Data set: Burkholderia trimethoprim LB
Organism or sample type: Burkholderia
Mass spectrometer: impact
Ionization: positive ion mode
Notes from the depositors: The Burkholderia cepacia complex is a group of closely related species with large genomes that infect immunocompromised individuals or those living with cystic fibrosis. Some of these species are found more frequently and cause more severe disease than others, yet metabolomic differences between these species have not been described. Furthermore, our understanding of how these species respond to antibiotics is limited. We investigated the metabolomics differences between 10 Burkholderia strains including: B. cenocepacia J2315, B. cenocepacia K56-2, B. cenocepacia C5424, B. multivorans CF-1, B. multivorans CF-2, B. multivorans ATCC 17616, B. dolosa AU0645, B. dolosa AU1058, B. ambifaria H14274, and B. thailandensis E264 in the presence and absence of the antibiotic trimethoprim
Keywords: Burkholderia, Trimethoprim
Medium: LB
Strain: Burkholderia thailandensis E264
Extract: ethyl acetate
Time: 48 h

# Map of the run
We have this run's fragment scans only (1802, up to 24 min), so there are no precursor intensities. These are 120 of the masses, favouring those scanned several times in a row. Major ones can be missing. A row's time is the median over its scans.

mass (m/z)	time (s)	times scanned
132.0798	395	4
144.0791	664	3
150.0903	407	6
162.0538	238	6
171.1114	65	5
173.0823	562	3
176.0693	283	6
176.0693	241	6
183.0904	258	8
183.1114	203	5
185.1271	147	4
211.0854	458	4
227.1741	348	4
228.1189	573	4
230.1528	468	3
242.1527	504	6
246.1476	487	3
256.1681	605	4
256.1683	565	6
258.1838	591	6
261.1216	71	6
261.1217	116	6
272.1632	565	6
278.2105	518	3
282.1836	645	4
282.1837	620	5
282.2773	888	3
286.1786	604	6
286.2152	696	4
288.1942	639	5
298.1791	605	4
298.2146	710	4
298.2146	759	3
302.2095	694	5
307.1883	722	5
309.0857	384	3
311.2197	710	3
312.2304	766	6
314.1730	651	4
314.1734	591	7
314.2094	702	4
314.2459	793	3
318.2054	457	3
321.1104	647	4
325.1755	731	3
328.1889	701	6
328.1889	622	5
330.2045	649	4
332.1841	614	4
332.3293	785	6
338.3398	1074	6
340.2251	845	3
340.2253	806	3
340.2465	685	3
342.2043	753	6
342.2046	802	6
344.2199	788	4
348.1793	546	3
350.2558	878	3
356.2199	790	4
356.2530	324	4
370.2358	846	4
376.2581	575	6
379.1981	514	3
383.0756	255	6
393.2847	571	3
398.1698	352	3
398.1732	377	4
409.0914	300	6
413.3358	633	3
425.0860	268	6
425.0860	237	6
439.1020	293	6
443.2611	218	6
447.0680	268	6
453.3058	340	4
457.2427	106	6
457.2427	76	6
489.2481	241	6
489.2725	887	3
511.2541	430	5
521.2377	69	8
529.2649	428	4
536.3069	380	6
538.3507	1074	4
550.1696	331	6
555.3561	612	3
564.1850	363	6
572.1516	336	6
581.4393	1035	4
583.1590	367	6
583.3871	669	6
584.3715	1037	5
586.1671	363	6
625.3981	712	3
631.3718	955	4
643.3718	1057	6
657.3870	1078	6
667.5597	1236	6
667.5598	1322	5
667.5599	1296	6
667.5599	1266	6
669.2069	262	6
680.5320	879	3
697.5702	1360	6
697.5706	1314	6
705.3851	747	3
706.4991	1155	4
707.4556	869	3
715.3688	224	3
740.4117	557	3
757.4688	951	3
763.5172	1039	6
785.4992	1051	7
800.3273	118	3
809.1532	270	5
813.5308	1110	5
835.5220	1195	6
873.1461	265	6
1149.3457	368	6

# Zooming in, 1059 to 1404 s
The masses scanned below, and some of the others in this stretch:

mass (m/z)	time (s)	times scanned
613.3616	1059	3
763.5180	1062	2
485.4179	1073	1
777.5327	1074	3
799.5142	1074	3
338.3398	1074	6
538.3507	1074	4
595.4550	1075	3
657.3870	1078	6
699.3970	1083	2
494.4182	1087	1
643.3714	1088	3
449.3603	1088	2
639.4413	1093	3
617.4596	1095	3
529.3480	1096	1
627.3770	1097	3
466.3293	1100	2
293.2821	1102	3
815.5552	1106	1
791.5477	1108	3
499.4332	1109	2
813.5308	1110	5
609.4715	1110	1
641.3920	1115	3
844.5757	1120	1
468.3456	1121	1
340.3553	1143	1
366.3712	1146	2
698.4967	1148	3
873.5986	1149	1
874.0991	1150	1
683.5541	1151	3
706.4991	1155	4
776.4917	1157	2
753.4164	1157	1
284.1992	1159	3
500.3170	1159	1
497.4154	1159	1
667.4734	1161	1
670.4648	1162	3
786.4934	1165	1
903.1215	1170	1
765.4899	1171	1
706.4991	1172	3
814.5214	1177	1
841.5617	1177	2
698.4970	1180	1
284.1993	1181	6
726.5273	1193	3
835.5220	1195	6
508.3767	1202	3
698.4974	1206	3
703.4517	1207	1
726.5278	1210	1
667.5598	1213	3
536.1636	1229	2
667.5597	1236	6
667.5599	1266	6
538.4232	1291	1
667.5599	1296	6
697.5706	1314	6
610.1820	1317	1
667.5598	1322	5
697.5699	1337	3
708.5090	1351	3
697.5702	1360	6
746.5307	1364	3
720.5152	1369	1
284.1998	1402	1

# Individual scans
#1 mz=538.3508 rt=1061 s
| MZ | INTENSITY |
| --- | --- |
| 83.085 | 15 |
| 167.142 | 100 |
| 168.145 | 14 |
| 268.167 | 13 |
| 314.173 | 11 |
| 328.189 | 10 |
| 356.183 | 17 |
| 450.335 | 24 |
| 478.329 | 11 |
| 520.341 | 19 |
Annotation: Precursor loses H2O to 520.341, C2H4O2 to 478.329. Tentative formulas, best first: C33H48NO5+ 0.83; C28H53NNaO5S+ 0.09. Assuming C33H48NO5+: fragment formulas: 520.341 C33H46NO4+, 478.329 C31H44NO3+, 450.335 C30H44NO2+, 356.183 C21H26NO4+, 328.189 C20H26NO3+, 314.173 C19H24NO3+, 268.167 C18H22NO+, 167.142 C11H19O+, 83.085 C6H11+. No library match.

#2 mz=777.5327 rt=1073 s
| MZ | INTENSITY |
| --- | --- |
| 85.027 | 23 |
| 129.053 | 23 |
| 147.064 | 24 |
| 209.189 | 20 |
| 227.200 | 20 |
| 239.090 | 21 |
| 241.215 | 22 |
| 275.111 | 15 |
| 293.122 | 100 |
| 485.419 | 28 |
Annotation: Likely formula C41H76O13 ([M+H]+, ion C41H77O13+).
Peaks:
  85.027 C4H5O2+
  129.053 C6H9O3+
  147.064 C6H11O4+
  209.189 C14H25O+
  227.200 C14H27O2+
  239.090 C12H15O5+
  241.215 C15H29O2+
  275.111 C12H19O7+
  293.122 C12H21O8+
  485.419 C29H57O5+

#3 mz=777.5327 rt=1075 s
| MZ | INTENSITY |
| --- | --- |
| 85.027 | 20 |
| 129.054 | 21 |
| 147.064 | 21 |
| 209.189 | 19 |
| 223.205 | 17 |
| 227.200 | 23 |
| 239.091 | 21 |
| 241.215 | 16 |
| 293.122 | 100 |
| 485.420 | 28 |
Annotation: Likely formula C41H76O13 ([M+H]+, ion C41H77O13+).
Peaks:
  85.027 C4H5O2+
  129.054 C6H9O3+
  147.064 C6H11O4+
  209.189 C14H25O+
  223.205 C15H27O+
  227.200 C14H27O2+
  239.091 C12H15O5+
  241.215 C15H29O2+
  293.122 C12H21O8+

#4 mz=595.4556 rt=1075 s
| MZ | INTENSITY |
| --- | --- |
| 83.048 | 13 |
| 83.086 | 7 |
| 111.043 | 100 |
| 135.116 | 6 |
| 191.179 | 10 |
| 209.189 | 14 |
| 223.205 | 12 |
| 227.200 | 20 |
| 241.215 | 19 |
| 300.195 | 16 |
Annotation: Small ions: 135.116 C10H15+, 83.086 C6H11+, 83.048 C5H7O+. Tentative formulas, best first: C34H64N2O4P+ 0.12. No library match.

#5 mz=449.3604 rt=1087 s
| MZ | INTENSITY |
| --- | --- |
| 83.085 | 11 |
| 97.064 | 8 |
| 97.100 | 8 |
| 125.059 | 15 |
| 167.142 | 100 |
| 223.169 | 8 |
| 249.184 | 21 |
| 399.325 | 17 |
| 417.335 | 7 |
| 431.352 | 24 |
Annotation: The ion is C28H49O4+.
Peaks:
  83.085 C6H11+
  97.064 C6H9O+
  97.100 C7H13+
  125.059 C7H9O2+
  167.142 C11H19O+
  223.169 C14H23O2+
  249.184 C16H25O2+
  399.325 C27H43O2+
  417.335 C27H45O3+

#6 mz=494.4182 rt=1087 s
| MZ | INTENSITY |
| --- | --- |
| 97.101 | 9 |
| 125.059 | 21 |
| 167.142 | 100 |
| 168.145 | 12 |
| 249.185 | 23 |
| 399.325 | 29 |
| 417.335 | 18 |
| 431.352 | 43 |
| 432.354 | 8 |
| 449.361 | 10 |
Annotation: Precursor loses C2H7N to 449.361. Small ions: 167.142 C11H19O+, 125.059 C7H9O2+, 97.101 C7H13+. No confident formula. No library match.

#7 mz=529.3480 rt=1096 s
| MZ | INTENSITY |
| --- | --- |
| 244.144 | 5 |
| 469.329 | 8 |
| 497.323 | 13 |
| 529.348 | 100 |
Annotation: Tentative composition C32H49O6+.
Peaks:
  244.144 C16H20O2+•
  469.329 C30H45O4+
  497.323 C31H45O5+
  529.348 precursor

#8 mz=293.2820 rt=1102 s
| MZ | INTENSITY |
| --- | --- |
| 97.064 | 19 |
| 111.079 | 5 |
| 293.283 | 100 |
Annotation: Likely formula C20H36O ([M+H]+, ion C20H37O+). This scan alone may not settle the call.
Peaks:
  97.064 C6H9O+
  111.079 C7H11O+
  293.283 precursor

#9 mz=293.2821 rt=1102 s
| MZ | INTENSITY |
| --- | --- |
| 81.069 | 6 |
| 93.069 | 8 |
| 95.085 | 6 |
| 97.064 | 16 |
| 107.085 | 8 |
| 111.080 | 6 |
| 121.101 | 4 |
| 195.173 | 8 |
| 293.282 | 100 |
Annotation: The ion is C20H37O+.
Peaks:
  81.069 C6H9+
  93.069 C7H9+
  95.085 C7H11+
  97.064 C6H9O+
  107.085 C8H11+
  111.080 C7H11O+
  121.101 C9H13+
  195.173 C13H23O+
  293.282 precursor

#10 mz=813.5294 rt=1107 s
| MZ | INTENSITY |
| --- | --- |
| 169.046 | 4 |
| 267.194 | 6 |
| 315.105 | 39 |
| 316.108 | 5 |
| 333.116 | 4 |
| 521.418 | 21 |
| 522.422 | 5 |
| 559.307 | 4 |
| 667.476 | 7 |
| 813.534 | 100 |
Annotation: Likely formula C42H78O13 ([M+Na]+, ion C42H78NaO13+).
Peaks:
  169.046 C6H10NaO4+
  267.194 C16H27O3+
  333.116 C14H21O9+
  521.418 C32H57O5+
  667.476 C38H67O9+
  813.534 precursor
Candidates for C42H78O13 [M+Na]+, with the chance of each:
  CCCCCCCCCCCCCC(CC(=O)O)OC(=O)CC(CCCCCCCCCCC)OC1OC(C)C(O)C(O)C1OC1OC(C)C(O)C(O)C1O (in silico): 0.08
  CCCCCCCCCCCCCC(CC(=O)OC(CCCCCCCCCCC)CC(=O)O)OC1OC(C)C(O)C(O)C1OC1OC(C)C(O)C(O)C1O (in silico): 0.05
  none of these: 0.87

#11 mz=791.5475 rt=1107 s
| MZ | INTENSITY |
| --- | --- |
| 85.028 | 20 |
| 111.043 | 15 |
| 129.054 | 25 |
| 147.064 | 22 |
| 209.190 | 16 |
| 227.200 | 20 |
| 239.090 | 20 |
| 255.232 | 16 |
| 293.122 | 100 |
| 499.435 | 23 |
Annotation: Appears at about the same time as scan 10, and together they fit one molecule, C42H78O13, as [M+Na]+ there and [M+H]+ here. So this ion is probably C42H79O13+.
Peaks:
  85.028 C4H5O2+
  111.043 C6H7O2+
  129.054 C6H9O3+
  147.064 C6H11O4+
  209.190 C14H25O+
  227.200 C14H27O2+
  239.090 C12H15O5+
  293.122 C12H21O8+
Candidates for C42H78O13 [M+H]+, with the chance of each:
  CCCCCCCCCCCCCC(CC(=O)O)OC(=O)CC(CCCCCCCCCCC)OC1OC(C)C(O)C(O)C1OC1OC(C)C(O)C(O)C1O (in silico): 0.09
  CCCCCCCCCCCCCC(CC(=O)OC(CCCCCCCCCCC)CC(=O)O)OC1OC(C)C(O)C(O)C1OC1OC(C)C(O)C(O)C1O (in silico): 0.03
  none of these: 0.88

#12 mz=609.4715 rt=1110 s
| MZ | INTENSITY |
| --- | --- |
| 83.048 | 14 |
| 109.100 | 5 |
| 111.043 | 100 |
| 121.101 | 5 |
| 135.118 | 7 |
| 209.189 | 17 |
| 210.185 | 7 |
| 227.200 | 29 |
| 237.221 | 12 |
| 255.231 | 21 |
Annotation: Small ions: 111.043 C6H7O2+, 109.100 C8H13+, 83.048 C5H7O+. No confident formula. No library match.

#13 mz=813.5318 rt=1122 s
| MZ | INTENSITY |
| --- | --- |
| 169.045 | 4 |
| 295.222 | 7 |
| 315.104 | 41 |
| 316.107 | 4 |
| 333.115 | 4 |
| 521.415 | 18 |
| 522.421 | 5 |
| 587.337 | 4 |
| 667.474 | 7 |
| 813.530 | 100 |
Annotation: Likely formula C42H78O13 ([M+Na]+, ion C42H78NaO13+).
Peaks:
  169.045 C6H10NaO4+
  295.222 C16H32NaO3+
  315.104 C12H20NaO8+
  587.337 C28H52NaO11+
  813.530 precursor
Candidates for C42H78O13 [M+Na]+, with the chance of each:
  CCCCCCCCCCCCCC(CC(=O)O)OC(=O)CC(CCCCCCCCCCC)OC1OC(C)C(O)C(O)C1OC1OC(C)C(O)C(O)C1O (in silico): 0.08
  CCCCCCCCCCCCCC(CC(=O)OC(CCCCCCCCCCC)CC(=O)O)OC1OC(C)C(O)C(O)C1OC1OC(C)C(O)C(O)C1O (in silico): 0.05
  none of these: 0.87

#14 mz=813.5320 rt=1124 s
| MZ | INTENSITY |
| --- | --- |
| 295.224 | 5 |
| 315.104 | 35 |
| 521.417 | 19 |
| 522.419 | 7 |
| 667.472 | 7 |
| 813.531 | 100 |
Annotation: Likely formula C42H78O13 ([M+Na]+, ion C42H78NaO13+).
Peaks:
  315.104 C12H20NaO8+
  667.472 C36H68NaO9+
  813.531 precursor
Candidates for C42H78O13 [M+Na]+, with the chance of each:
  CCCCCCCCCCCCCC(CC(=O)O)OC(=O)CC(CCCCCCCCCCC)OC1OC(C)C(O)C(O)C1OC1OC(C)C(O)C(O)C1O (in silico): 0.08
  CCCCCCCCCCCCCC(CC(=O)OC(CCCCCCCCCCC)CC(=O)O)OC1OC(C)C(O)C(O)C1OC1OC(C)C(O)C(O)C1O (in silico): 0.05
  none of these: 0.87

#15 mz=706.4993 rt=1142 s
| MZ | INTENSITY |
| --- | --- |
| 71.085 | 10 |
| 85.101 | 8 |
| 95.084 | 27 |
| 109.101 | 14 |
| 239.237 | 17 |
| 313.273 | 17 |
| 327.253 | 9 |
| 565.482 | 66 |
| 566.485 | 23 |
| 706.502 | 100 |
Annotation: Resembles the [M+H]+ spectrum of PE 32:0 (m/z 692.5225); the precursor differs by +O -H2. Ion C37H73NO9P+, neutral C37H72NO9P. Treat the relationship as a lead only.
Peaks:
  71.085 C5H11+
  85.101 C6H13+
  95.084 C7H11+
  109.101 C8H13+
  239.237 C16H31O+
  313.273 C19H37O3+
  327.253 C22H33NO+•
  706.502 precursor

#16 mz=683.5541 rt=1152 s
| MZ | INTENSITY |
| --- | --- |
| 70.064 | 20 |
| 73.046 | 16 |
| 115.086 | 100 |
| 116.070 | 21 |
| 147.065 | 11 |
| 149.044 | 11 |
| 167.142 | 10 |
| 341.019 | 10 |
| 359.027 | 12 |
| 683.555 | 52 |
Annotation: Likely formula C39H74N2O7 ([M+H]+, ion C39H75N2O7+). Likely class: Carboxylic acids and derivatives.
Peaks:
  70.064 C4H8N+
  115.086 C5H11N2O+
  116.070 C5H10NO2+
  147.065 C6H11O4+
  149.044 C5H9O5+
  167.142 C11H19O+
  683.555 precursor

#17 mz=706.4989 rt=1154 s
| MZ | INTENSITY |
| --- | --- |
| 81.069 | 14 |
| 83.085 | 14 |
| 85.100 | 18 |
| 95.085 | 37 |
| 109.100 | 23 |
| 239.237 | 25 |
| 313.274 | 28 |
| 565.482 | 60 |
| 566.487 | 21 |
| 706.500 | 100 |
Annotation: [M+H]+ of C37H72NO9P; a weak lead is CCCCCCCCCCCCCCCC(=O)NCCOP(=O)(O)OCC(COC(=O)CCCCC)OC(=O)CCCCCCCCC or something close to it. Likely class: Glycerophospholipids.
Peaks:
  81.069 C6H9+
  83.085 C6H11+
  85.100 C6H13+
  95.085 C7H11+
  109.100 C8H13+
  313.274 C22H35N+•
  565.482 C35H65O5+
  706.500 precursor

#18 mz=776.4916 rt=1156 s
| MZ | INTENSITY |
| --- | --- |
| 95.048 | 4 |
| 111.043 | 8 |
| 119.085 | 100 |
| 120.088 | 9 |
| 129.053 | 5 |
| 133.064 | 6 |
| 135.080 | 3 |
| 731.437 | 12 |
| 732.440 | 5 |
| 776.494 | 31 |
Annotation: Precursor loses C2H7N to 731.437. Small ions: 119.085 C9H11+. No confident formula. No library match.

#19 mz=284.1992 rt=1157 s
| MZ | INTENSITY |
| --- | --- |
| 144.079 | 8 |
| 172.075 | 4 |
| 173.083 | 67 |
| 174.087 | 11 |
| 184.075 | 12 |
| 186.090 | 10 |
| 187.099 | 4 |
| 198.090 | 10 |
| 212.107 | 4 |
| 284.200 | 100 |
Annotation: The ion is C19H26NO+. Likely class: Quinolines and derivatives.
Peaks:
  144.079 C10H10N+
  172.075 C11H10NO+
  173.083 C11H11NO+•
  184.075 C12H10NO+
  186.090 C12H12NO+
  198.090 C13H12NO+
  284.200 precursor

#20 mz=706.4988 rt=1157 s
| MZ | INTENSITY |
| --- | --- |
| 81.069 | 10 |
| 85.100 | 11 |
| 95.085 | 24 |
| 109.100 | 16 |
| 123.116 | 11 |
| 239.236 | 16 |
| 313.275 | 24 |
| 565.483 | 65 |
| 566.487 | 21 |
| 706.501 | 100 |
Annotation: The ion is C37H73NO9P+. Likely class: Glycerophospholipids.
Peaks:
  81.069 C6H9+
  85.100 C6H13+
  95.085 C7H11+
  109.100 C8H13+
  123.116 C9H15+
  239.236 C16H31O+
  313.275 C22H35N+•
  706.501 precursor

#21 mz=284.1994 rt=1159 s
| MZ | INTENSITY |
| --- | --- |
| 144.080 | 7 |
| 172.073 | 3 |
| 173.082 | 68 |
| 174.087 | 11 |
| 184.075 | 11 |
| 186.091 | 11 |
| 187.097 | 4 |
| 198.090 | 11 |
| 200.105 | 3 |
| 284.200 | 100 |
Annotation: The ion is C19H26NO+. Likely class: Quinolines and derivatives.
Peaks:
  144.080 C10H10N+
  173.082 C11H11NO+•
  184.075 C12H10NO+
  186.091 C12H12NO+
  198.090 C13H12NO+
  284.200 precursor

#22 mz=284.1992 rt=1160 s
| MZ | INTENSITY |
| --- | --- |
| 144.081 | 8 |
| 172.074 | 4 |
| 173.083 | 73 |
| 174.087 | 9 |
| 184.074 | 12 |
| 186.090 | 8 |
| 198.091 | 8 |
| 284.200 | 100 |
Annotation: The ion is C19H26NO+. Likely class: Quinolines and derivatives.
Peaks:
  144.081 C10H10N+
  172.074 C11H10NO+
  173.083 C11H11NO+•
  186.090 C12H12NO+
  284.200 precursor

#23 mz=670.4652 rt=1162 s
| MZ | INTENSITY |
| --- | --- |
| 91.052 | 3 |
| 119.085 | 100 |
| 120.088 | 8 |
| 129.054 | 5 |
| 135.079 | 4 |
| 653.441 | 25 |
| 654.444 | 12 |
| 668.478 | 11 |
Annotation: Tentative composition C40H64NO7+.
Peaks:
  119.085 C9H11+
  129.054 C6H9O3+

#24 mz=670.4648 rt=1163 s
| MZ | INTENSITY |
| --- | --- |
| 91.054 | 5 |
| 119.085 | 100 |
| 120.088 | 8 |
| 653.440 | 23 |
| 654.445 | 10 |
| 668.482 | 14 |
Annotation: Tentative composition C40H64NO7+.
Peaks:
  91.054 C7H7+
  119.085 C9H11+
  653.440 C40H61O7+

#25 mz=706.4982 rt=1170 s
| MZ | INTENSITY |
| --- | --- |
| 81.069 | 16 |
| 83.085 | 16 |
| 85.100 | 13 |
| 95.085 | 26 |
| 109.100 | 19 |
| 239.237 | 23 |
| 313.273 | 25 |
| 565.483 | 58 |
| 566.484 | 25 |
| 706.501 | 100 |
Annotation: The ion is C37H73NO9P+. Likely class: Glycerophospholipids.
Peaks:
  81.069 C6H9+
  83.085 C6H11+
  85.100 C6H13+
  95.085 C7H11+
  109.100 C8H13+
  239.237 C16H31O+
  313.273 C22H35N+•
  706.501 precursor

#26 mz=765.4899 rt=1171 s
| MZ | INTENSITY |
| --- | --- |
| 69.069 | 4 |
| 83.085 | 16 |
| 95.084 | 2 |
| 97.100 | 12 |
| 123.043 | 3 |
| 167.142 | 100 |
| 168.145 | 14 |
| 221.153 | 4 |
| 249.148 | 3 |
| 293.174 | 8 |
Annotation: Small ions: 167.142 C11H19O+, 97.100 C7H13+, 83.085 C6H11+. No confident formula. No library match.

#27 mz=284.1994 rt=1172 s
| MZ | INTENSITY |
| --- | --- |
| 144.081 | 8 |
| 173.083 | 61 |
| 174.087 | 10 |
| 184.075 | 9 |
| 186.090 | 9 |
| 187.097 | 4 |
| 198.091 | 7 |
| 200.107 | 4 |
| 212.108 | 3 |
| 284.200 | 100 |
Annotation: [M+H]+ of C19H25NO; best candidate, uncertain: 3-methyl-2-[(E)-non-2-enyl]-1H-quinolin-4-one, CCCCCCC=CCc1[nH]c2ccccc2c(=O)c1C. Likely class: Quinolines and derivatives.
Peaks:
  144.081 C10H10N+
  173.083 C11H11NO+•
  184.075 C12H10NO+
  186.090 C12H12NO+
  198.091 C13H12NO+
  284.200 precursor
Candidates for C19H25NO [M+H]+, with the chance of each:
  3-methyl-2-[(E)-non-2-enyl]-1H-quinolin-4-one, CCCCCCC=CCc1[nH]c2ccccc2c(=O)c1C: 0.62
  2-methyl-3-[(Z)-non-2-enyl]-1H-quinolin-4-one, CCCCCCC=CCc1c(C)[nH]c2ccccc2c1=O: 0.06
  none of these: 0.32

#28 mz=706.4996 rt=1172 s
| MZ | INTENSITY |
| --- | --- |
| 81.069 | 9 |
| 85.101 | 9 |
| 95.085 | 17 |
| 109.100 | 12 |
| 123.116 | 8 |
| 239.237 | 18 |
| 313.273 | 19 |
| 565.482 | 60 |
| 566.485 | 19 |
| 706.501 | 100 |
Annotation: The ion is C37H73NO9P+. Likely class: Glycerophospholipids.
Peaks:
  81.069 C6H9+
  85.101 C6H13+
  95.085 C7H11+
  109.100 C8H13+
  123.116 C9H15+
  239.237 C16H31O+
  313.273 C19H37O3+
  565.482 C35H65O5+
  706.501 precursor

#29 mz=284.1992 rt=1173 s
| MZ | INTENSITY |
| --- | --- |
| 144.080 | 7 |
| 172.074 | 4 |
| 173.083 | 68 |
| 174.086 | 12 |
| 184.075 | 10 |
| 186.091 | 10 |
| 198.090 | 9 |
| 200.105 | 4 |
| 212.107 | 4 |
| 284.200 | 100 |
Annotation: [M+H]+ of C19H25NO; best candidate, uncertain: 3-methyl-2-[(E)-non-2-enyl]-1H-quinolin-4-one, CCCCCCC=CCc1[nH]c2ccccc2c(=O)c1C. Likely class: Quinolines and derivatives.
Peaks:
  144.080 C10H10N+
  172.074 C11H10NO+
  173.083 C11H11NO+•
  184.075 C12H10NO+
  186.091 C12H12NO+
  198.090 C13H12NO+
  200.105 C13H14NO+
  212.107 C14H14NO+
  284.200 precursor
Candidates for C19H25NO [M+H]+, with the chance of each:
  3-methyl-2-[(E)-non-2-enyl]-1H-quinolin-4-one, CCCCCCC=CCc1[nH]c2ccccc2c(=O)c1C: 0.62
  2-methyl-3-[(Z)-non-2-enyl]-1H-quinolin-4-one, CCCCCCC=CCc1c(C)[nH]c2ccccc2c1=O: 0.06
  none of these: 0.32

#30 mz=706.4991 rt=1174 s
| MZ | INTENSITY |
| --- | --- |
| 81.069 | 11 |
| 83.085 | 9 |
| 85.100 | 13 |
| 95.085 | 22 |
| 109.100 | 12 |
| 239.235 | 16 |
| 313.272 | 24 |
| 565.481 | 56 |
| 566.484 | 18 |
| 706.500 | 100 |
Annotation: The ion is C37H73NO9P+. Likely class: Glycerophospholipids.
Peaks:
  81.069 C6H9+
  83.085 C6H11+
  85.100 C6H13+
  95.085 C7H11+
  109.100 C8H13+
  239.235 C16H31O+
  313.272 C19H37O3+
  565.481 C35H65O5+
  706.500 precursor

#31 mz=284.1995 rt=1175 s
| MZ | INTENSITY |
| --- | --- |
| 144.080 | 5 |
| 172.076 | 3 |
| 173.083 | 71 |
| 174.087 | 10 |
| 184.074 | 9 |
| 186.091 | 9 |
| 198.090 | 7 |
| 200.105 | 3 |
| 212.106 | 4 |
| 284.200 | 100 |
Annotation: [M+H]+ of C19H25NO; best candidate, uncertain: 3-methyl-2-[(E)-non-2-enyl]-1H-quinolin-4-one, CCCCCCC=CCc1[nH]c2ccccc2c(=O)c1C. Likely class: Quinolines and derivatives.
Peaks:
  144.080 C10H10N+
  172.076 C11H10NO+
  173.083 C11H11NO+•
  186.091 C12H12NO+
  198.090 C13H12NO+
  200.105 C13H14NO+
  212.106 C14H14NO+
  284.200 precursor
Candidates for C19H25NO [M+H]+, with the chance of each:
  3-methyl-2-[(E)-non-2-enyl]-1H-quinolin-4-one, CCCCCCC=CCc1[nH]c2ccccc2c(=O)c1C: 0.62
  2-methyl-3-[(Z)-non-2-enyl]-1H-quinolin-4-one, CCCCCCC=CCc1c(C)[nH]c2ccccc2c1=O: 0.06
  none of these: 0.32

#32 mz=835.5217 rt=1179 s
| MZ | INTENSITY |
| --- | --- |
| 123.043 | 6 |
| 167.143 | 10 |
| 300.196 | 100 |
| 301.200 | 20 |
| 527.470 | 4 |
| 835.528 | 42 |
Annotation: Small ions: 167.143 C11H19O+, 123.043 C7H7O2+. No confident formula. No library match.

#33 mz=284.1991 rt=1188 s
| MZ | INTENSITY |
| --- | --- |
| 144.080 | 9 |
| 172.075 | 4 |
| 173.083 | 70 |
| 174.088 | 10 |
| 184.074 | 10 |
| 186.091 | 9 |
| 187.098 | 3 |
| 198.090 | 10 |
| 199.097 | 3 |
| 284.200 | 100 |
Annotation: [M+H]+ of C19H25NO; best candidate, uncertain: 3-methyl-2-[(E)-non-2-enyl]-1H-quinolin-4-one, CCCCCCC=CCc1[nH]c2ccccc2c(=O)c1C. Likely class: Quinolines and derivatives.
Peaks:
  144.080 C10H10N+
  172.075 C11H10NO+
  173.083 C11H11NO+•
  186.091 C12H12NO+
  198.090 C13H12NO+
  284.200 precursor
Candidates for C19H25NO [M+H]+, with the chance of each:
  3-methyl-2-[(E)-non-2-enyl]-1H-quinolin-4-one, CCCCCCC=CCc1[nH]c2ccccc2c(=O)c1C: 0.62
  2-methyl-3-[(Z)-non-2-enyl]-1H-quinolin-4-one, CCCCCCC=CCc1c(C)[nH]c2ccccc2c1=O: 0.06
  none of these: 0.32

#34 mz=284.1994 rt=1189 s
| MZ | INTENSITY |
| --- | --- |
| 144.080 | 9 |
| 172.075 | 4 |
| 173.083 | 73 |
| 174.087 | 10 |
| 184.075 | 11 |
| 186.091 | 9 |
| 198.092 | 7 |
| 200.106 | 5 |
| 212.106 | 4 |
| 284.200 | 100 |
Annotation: [M+H]+ of C19H25NO; best candidate, uncertain: 3-methyl-2-[(E)-non-2-enyl]-1H-quinolin-4-one, CCCCCCC=CCc1[nH]c2ccccc2c(=O)c1C. Likely class: Quinolines and derivatives.
Peaks:
  144.080 C10H10N+
  172.075 C11H10NO+
  173.083 C11H11NO+•
  184.075 C12H10NO+
  186.091 C12H12NO+
  200.106 C13H14NO+
  212.106 C14H14NO+
  284.200 precursor
Candidates for C19H25NO [M+H]+, with the chance of each:
  3-methyl-2-[(E)-non-2-enyl]-1H-quinolin-4-one, CCCCCCC=CCc1[nH]c2ccccc2c(=O)c1C: 0.62
  2-methyl-3-[(Z)-non-2-enyl]-1H-quinolin-4-one, CCCCCCC=CCc1c(C)[nH]c2ccccc2c1=O: 0.06
  none of these: 0.32

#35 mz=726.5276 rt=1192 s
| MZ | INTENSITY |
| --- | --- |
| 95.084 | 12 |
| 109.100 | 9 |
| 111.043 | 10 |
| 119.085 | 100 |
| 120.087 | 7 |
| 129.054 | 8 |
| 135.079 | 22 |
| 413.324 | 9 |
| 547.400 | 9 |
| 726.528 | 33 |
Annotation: Small ions: 129.054 C6H9O3+, 119.085 C9H11+, 109.100 C8H13+, 95.084 C7H11+. Tentative formulas, best first: C44H72NO7+ 0.34. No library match.

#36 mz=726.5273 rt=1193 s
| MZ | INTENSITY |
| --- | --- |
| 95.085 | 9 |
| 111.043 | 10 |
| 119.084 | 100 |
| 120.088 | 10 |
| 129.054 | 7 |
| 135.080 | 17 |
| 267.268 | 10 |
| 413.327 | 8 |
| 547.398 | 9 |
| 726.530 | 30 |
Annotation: Tentative formulas, best first: C44H72NO7+ 0.56. Top candidate: [M+H]+ of C44H71NO7. Assuming C44H72NO7+: fragment formulas: 547.398 C33H55O6+, 267.268 C18H35O+, 135.080 C9H11O+, 129.054 C6H9O3+, 119.084 C9H11+, 111.043 C6H7O2+, 95.085 C7H11+. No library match.

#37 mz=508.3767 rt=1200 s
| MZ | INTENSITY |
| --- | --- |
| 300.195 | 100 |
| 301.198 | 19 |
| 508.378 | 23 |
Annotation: Tentative formulas, best first: C33H50NO3+ 0.24. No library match.

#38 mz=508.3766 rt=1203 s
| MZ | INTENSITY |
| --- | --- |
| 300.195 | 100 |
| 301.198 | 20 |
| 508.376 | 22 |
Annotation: Tentative formulas, best first: C33H50NO3+ 0.29. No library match.

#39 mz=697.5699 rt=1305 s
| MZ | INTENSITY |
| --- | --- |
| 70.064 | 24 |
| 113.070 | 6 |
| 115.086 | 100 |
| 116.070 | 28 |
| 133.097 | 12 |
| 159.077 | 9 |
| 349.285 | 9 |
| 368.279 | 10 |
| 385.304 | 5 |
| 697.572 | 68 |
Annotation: Likely formula C40H76N2O7 ([M+H]+, ion C40H77N2O7+). Likely class: Carboxylic acids and derivatives.
Peaks:
  70.064 C4H8N+
  113.070 C5H9N2O+
  115.086 C5H11N2O+
  116.070 C5H10NO2+
  133.097 C5H13N2O2+
  349.285 C21H37N2O2+
  368.279 C21H38NO4+
  385.304 C21H41N2O4+
  697.572 precursor

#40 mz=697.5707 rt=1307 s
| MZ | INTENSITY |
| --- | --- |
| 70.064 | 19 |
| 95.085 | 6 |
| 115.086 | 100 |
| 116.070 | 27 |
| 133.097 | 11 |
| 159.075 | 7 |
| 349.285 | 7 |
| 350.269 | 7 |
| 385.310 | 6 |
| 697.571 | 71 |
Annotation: Likely formula C40H76N2O7 ([M+H]+, ion C40H77N2O7+). Likely class: Carboxylic acids and derivatives.
Peaks:
  70.064 C4H8N+
  95.085 C7H11+
  115.086 C5H11N2O+
  116.070 C5H10NO2+
  133.097 C5H13N2O2+
  159.075 C6H11N2O3+
  350.269 C21H36NO3+
  697.571 precursor

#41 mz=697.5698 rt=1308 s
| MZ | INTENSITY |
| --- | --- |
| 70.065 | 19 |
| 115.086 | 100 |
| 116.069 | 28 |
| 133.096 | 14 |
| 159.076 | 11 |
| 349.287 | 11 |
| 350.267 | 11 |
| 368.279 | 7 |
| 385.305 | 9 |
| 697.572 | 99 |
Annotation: Likely formula C40H76N2O7 ([M+H]+, ion C40H77N2O7+). Likely class: Carboxylic acids and derivatives.
Peaks:
  70.065 C4H8N+
  115.086 C5H11N2O+
  116.069 C5H10NO2+
  133.096 C5H13N2O2+
  159.076 C6H11N2O3+
  349.287 C26H37+
  350.267 C21H36NO3+
  368.279 C21H38NO4+
  385.305 C21H41N2O4+
  697.572 precursor

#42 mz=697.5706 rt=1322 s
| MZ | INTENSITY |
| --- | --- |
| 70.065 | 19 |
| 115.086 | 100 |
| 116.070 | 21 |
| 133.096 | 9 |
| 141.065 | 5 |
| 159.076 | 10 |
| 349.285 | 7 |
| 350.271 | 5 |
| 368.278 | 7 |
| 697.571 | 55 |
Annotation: Likely formula C40H76N2O7 ([M+H]+, ion C40H77N2O7+). Likely class: Carboxylic acids and derivatives.
Peaks:
  70.065 C4H8N+
  115.086 C5H11N2O+
  116.070 C5H10NO2+
  133.096 C5H13N2O2+
  141.065 C6H9N2O2+
  159.076 C6H11N2O3+
  368.278 C21H38NO4+
  697.571 precursor

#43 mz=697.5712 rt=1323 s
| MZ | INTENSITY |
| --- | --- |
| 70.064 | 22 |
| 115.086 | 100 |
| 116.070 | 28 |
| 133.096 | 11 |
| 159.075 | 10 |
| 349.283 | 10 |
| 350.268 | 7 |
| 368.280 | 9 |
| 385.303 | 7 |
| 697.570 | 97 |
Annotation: Likely formula C40H76N2O7 ([M+H]+, ion C40H77N2O7+). Likely class: Carboxylic acids and derivatives.
Peaks:
  70.064 C4H8N+
  115.086 C5H11N2O+
  116.070 C5H10NO2+
  133.096 C5H13N2O2+
  159.075 C6H11N2O3+
  349.283 C21H37N2O2+
  350.268 C21H36NO3+
  385.303 C21H41N2O4+
  697.570 precursor

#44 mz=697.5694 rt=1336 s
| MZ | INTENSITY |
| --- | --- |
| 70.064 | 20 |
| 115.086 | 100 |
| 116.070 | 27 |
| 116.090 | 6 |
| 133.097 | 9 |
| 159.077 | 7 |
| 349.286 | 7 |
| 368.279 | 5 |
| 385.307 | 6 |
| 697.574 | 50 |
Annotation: Likely formula C40H76N2O7 ([M+H]+, ion C40H77N2O7+). Likely class: Carboxylic acids and derivatives.
Peaks:
  70.064 C4H8N+
  115.086 C5H11N2O+
  116.070 C5H10NO2+
  133.097 C5H13N2O2+
  349.286 C26H37+
  697.574 precursor

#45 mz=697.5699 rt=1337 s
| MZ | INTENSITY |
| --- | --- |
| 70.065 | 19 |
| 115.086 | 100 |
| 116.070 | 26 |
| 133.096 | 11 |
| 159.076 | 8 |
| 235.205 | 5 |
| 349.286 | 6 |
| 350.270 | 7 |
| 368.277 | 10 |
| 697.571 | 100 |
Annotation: The ion is C40H77N2O7+. Likely class: Carboxylic acids and derivatives.
Peaks:
  70.065 C4H8N+
  115.086 C5H11N2O+
  116.070 C5H10NO2+
  133.096 C5H13N2O2+
  159.076 C6H11N2O3+
  235.205 C16H27O+
  349.286 C26H37+
  368.277 C21H38NO4+
  697.571 precursor

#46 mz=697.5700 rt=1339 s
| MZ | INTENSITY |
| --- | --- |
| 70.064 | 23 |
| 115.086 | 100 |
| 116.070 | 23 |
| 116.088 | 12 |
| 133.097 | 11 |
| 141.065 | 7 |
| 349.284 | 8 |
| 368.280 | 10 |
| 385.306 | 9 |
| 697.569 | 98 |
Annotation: Likely formula C40H76N2O7 ([M+H]+, ion C40H77N2O7+). Likely class: Carboxylic acids and derivatives.
Peaks:
  70.064 C4H8N+
  115.086 C5H11N2O+
  116.070 C5H10NO2+
  133.097 C5H13N2O2+
  141.065 C6H9N2O2+
  349.284 C21H37N2O2+
  697.569 precursor

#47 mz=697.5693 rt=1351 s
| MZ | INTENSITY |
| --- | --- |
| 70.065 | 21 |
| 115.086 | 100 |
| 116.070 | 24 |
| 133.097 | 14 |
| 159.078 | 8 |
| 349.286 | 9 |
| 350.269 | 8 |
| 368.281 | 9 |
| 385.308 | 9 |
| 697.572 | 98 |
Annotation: Likely formula C40H76N2O7 ([M+H]+, ion C40H77N2O7+). Likely class: Carboxylic acids and derivatives.
Peaks:
  70.065 C4H8N+
  115.086 C5H11N2O+
  116.070 C5H10NO2+
  133.097 C5H13N2O2+
  349.286 C26H37+
  697.572 precursor

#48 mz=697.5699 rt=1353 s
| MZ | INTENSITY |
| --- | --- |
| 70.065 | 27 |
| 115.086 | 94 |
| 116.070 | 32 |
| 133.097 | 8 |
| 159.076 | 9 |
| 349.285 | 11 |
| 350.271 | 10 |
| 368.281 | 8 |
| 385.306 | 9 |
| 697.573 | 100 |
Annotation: Likely formula C40H76N2O7 ([M+H]+, ion C40H77N2O7+). Likely class: Carboxylic acids and derivatives.
Peaks:
  70.065 C4H8N+
  115.086 C5H11N2O+
  116.070 C5H10NO2+
  133.097 C5H13N2O2+
  159.076 C6H11N2O3+
  350.271 C24H34N2+•
  697.573 precursor

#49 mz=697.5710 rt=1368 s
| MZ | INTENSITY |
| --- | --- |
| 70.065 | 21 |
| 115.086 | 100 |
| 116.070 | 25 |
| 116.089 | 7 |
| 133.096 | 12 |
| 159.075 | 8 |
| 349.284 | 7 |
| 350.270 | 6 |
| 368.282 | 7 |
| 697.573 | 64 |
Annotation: Likely formula C40H76N2O7 ([M+H]+, ion C40H77N2O7+). Likely class: Carboxylic acids and derivatives.
Peaks:
  70.065 C4H8N+
  115.086 C5H11N2O+
  116.070 C5H10NO2+
  133.096 C5H13N2O2+
  159.075 C6H11N2O3+
  349.284 C21H37N2O2+
  697.573 precursor

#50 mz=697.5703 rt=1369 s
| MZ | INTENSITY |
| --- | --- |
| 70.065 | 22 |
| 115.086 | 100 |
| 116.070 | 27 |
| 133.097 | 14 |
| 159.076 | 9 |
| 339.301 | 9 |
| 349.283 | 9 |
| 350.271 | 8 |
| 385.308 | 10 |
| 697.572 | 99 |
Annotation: Likely formula C40H76N2O7 ([M+H]+, ion C40H77N2O7+). Likely class: Carboxylic acids and derivatives.
Peaks:
  70.065 C4H8N+
  115.086 C5H11N2O+
  116.070 C5H10NO2+
  133.097 C5H13N2O2+
  159.076 C6H11N2O3+
  349.283 C21H37N2O2+
  697.572 precursor

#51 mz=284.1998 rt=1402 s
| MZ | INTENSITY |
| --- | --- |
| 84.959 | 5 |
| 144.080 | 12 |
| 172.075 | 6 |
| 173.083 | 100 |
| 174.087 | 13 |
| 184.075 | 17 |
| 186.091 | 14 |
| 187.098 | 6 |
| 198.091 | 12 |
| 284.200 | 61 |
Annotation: [M+H]+ of C19H25NO; best candidate, uncertain: 3-methyl-2-[(E)-non-2-enyl]-1H-quinolin-4-one, CCCCCCC=CCc1[nH]c2ccccc2c(=O)c1C. Likely class: Quinolines and derivatives.
Peaks:
  144.080 C10H10N+
  172.075 C11H10NO+
  173.083 C11H11NO+•
  184.075 C12H10NO+
  186.091 C12H12NO+
  198.091 C13H12NO+
  284.200 precursor
Candidates for C19H25NO [M+H]+, with the chance of each:
  3-methyl-2-[(E)-non-2-enyl]-1H-quinolin-4-one, CCCCCCC=CCc1[nH]c2ccccc2c(=O)c1C: 0.62
  2-methyl-3-[(Z)-non-2-enyl]-1H-quinolin-4-one, CCCCCCC=CCc1c(C)[nH]c2ccccc2c1=O: 0.06
  none of these: 0.32

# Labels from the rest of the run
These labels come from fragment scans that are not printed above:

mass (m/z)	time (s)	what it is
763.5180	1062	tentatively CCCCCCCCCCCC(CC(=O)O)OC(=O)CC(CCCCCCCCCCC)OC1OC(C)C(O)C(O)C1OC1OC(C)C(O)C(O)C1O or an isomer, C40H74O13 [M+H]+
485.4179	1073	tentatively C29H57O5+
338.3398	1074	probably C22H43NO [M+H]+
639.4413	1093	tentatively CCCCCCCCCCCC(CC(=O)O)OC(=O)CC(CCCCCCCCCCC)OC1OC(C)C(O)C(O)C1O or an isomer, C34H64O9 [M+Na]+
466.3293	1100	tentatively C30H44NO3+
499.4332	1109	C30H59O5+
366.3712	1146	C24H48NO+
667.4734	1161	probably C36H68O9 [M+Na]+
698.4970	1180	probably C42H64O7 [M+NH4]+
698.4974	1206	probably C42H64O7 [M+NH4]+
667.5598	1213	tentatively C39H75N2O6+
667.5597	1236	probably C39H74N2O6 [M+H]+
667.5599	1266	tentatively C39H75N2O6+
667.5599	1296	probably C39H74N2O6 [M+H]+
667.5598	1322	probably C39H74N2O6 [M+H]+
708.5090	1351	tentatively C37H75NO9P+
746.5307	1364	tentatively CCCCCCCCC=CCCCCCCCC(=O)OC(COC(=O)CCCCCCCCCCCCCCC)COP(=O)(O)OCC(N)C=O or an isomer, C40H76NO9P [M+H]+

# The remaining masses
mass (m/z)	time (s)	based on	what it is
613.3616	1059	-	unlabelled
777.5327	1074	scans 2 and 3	probably C41H76O13 [M+H]+
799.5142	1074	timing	probably [M+Na]+ of the molecule that gives 777.5327 (C41H76O13)
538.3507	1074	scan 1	unlabelled
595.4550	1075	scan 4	unlabelled
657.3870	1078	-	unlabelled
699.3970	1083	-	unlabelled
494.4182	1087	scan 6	unlabelled
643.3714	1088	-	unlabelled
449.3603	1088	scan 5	C28H49O4+
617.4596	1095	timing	probably [M+H]+ of the molecule that gives 639.4413 (C34H64O9)
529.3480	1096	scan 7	tentatively C32H49O6+
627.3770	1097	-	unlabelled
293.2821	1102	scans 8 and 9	probably C20H36O [M+H]+
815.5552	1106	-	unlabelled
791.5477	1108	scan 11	probably C42H78O13 [M+H]+
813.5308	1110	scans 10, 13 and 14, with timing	probably [M+Na]+ of the molecule that gives 791.5477 (C42H78O13)
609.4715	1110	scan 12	unlabelled
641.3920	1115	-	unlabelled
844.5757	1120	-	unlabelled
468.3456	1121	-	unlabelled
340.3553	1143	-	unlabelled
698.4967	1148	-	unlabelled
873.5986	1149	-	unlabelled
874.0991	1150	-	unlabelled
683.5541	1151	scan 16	probably C39H74N2O7 [M+H]+
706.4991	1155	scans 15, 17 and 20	tentatively CCCCCCCCCCCCCCCC(=O)NCCOP(=O)(O)OCC(COC(=O)CCCCC)OC(=O)CCCCCCCCC or an isomer, C37H72NO9P [M+H]+
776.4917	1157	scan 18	unlabelled
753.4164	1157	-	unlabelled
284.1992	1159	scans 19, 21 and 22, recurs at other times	C19H26NO+ (perhaps background, or a peak's tail)
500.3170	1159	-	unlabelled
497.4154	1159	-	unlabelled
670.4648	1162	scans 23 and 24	tentatively C40H64NO7+
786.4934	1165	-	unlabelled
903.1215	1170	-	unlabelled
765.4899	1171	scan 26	unlabelled
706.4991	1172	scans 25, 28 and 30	C37H73NO9P+
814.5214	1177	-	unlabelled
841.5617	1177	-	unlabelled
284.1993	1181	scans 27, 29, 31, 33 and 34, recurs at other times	tentatively 3-methyl-2-[(E)-non-2-enyl]-1H-quinolin-4-one, C19H25NO [M+H]+ (perhaps background, or a peak's tail)
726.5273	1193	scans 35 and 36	unlabelled
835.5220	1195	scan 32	unlabelled
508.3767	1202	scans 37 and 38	unlabelled
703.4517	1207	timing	probably [M+Na]+ of the molecule that gives 698.4974 (C42H64O7)
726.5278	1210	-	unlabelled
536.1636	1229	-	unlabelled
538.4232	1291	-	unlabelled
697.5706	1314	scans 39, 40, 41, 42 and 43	probably C40H76N2O7 [M+H]+
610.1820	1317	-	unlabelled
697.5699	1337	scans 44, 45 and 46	probably C40H76N2O7 [M+H]+
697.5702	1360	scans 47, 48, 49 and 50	probably C40H76N2O7 [M+H]+
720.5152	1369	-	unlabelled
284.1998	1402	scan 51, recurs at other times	tentatively 3-methyl-2-[(E)-non-2-enyl]-1H-quinolin-4-one, C19H25NO [M+H]+ (perhaps background, or a peak's tail)

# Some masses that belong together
- At 1074 s, 2 masses probably come from one molecule, C41H76O13: 777.5327 [M+H]+ and 799.5142 [M+Na]+.
- At 1093 s, 2 masses probably come from one molecule, tentatively CCCCCCCCCCCC(CC(=O)O)OC(=O)CC(CCCCCCCCCCC)OC1OC(C)C(O)C(O)C1O or an isomer (C34H64O9): 639.4413 [M+Na]+ and 617.4596 [M+H]+.
- At 1108 s, 2 masses probably come from one molecule, C42H78O13: 791.5477 [M+H]+ and 813.5308 [M+Na]+.
- At 1206 s, 2 masses probably come from one molecule, C42H64O7: 698.4974 [M+NH4]+ and 703.4517 [M+Na]+.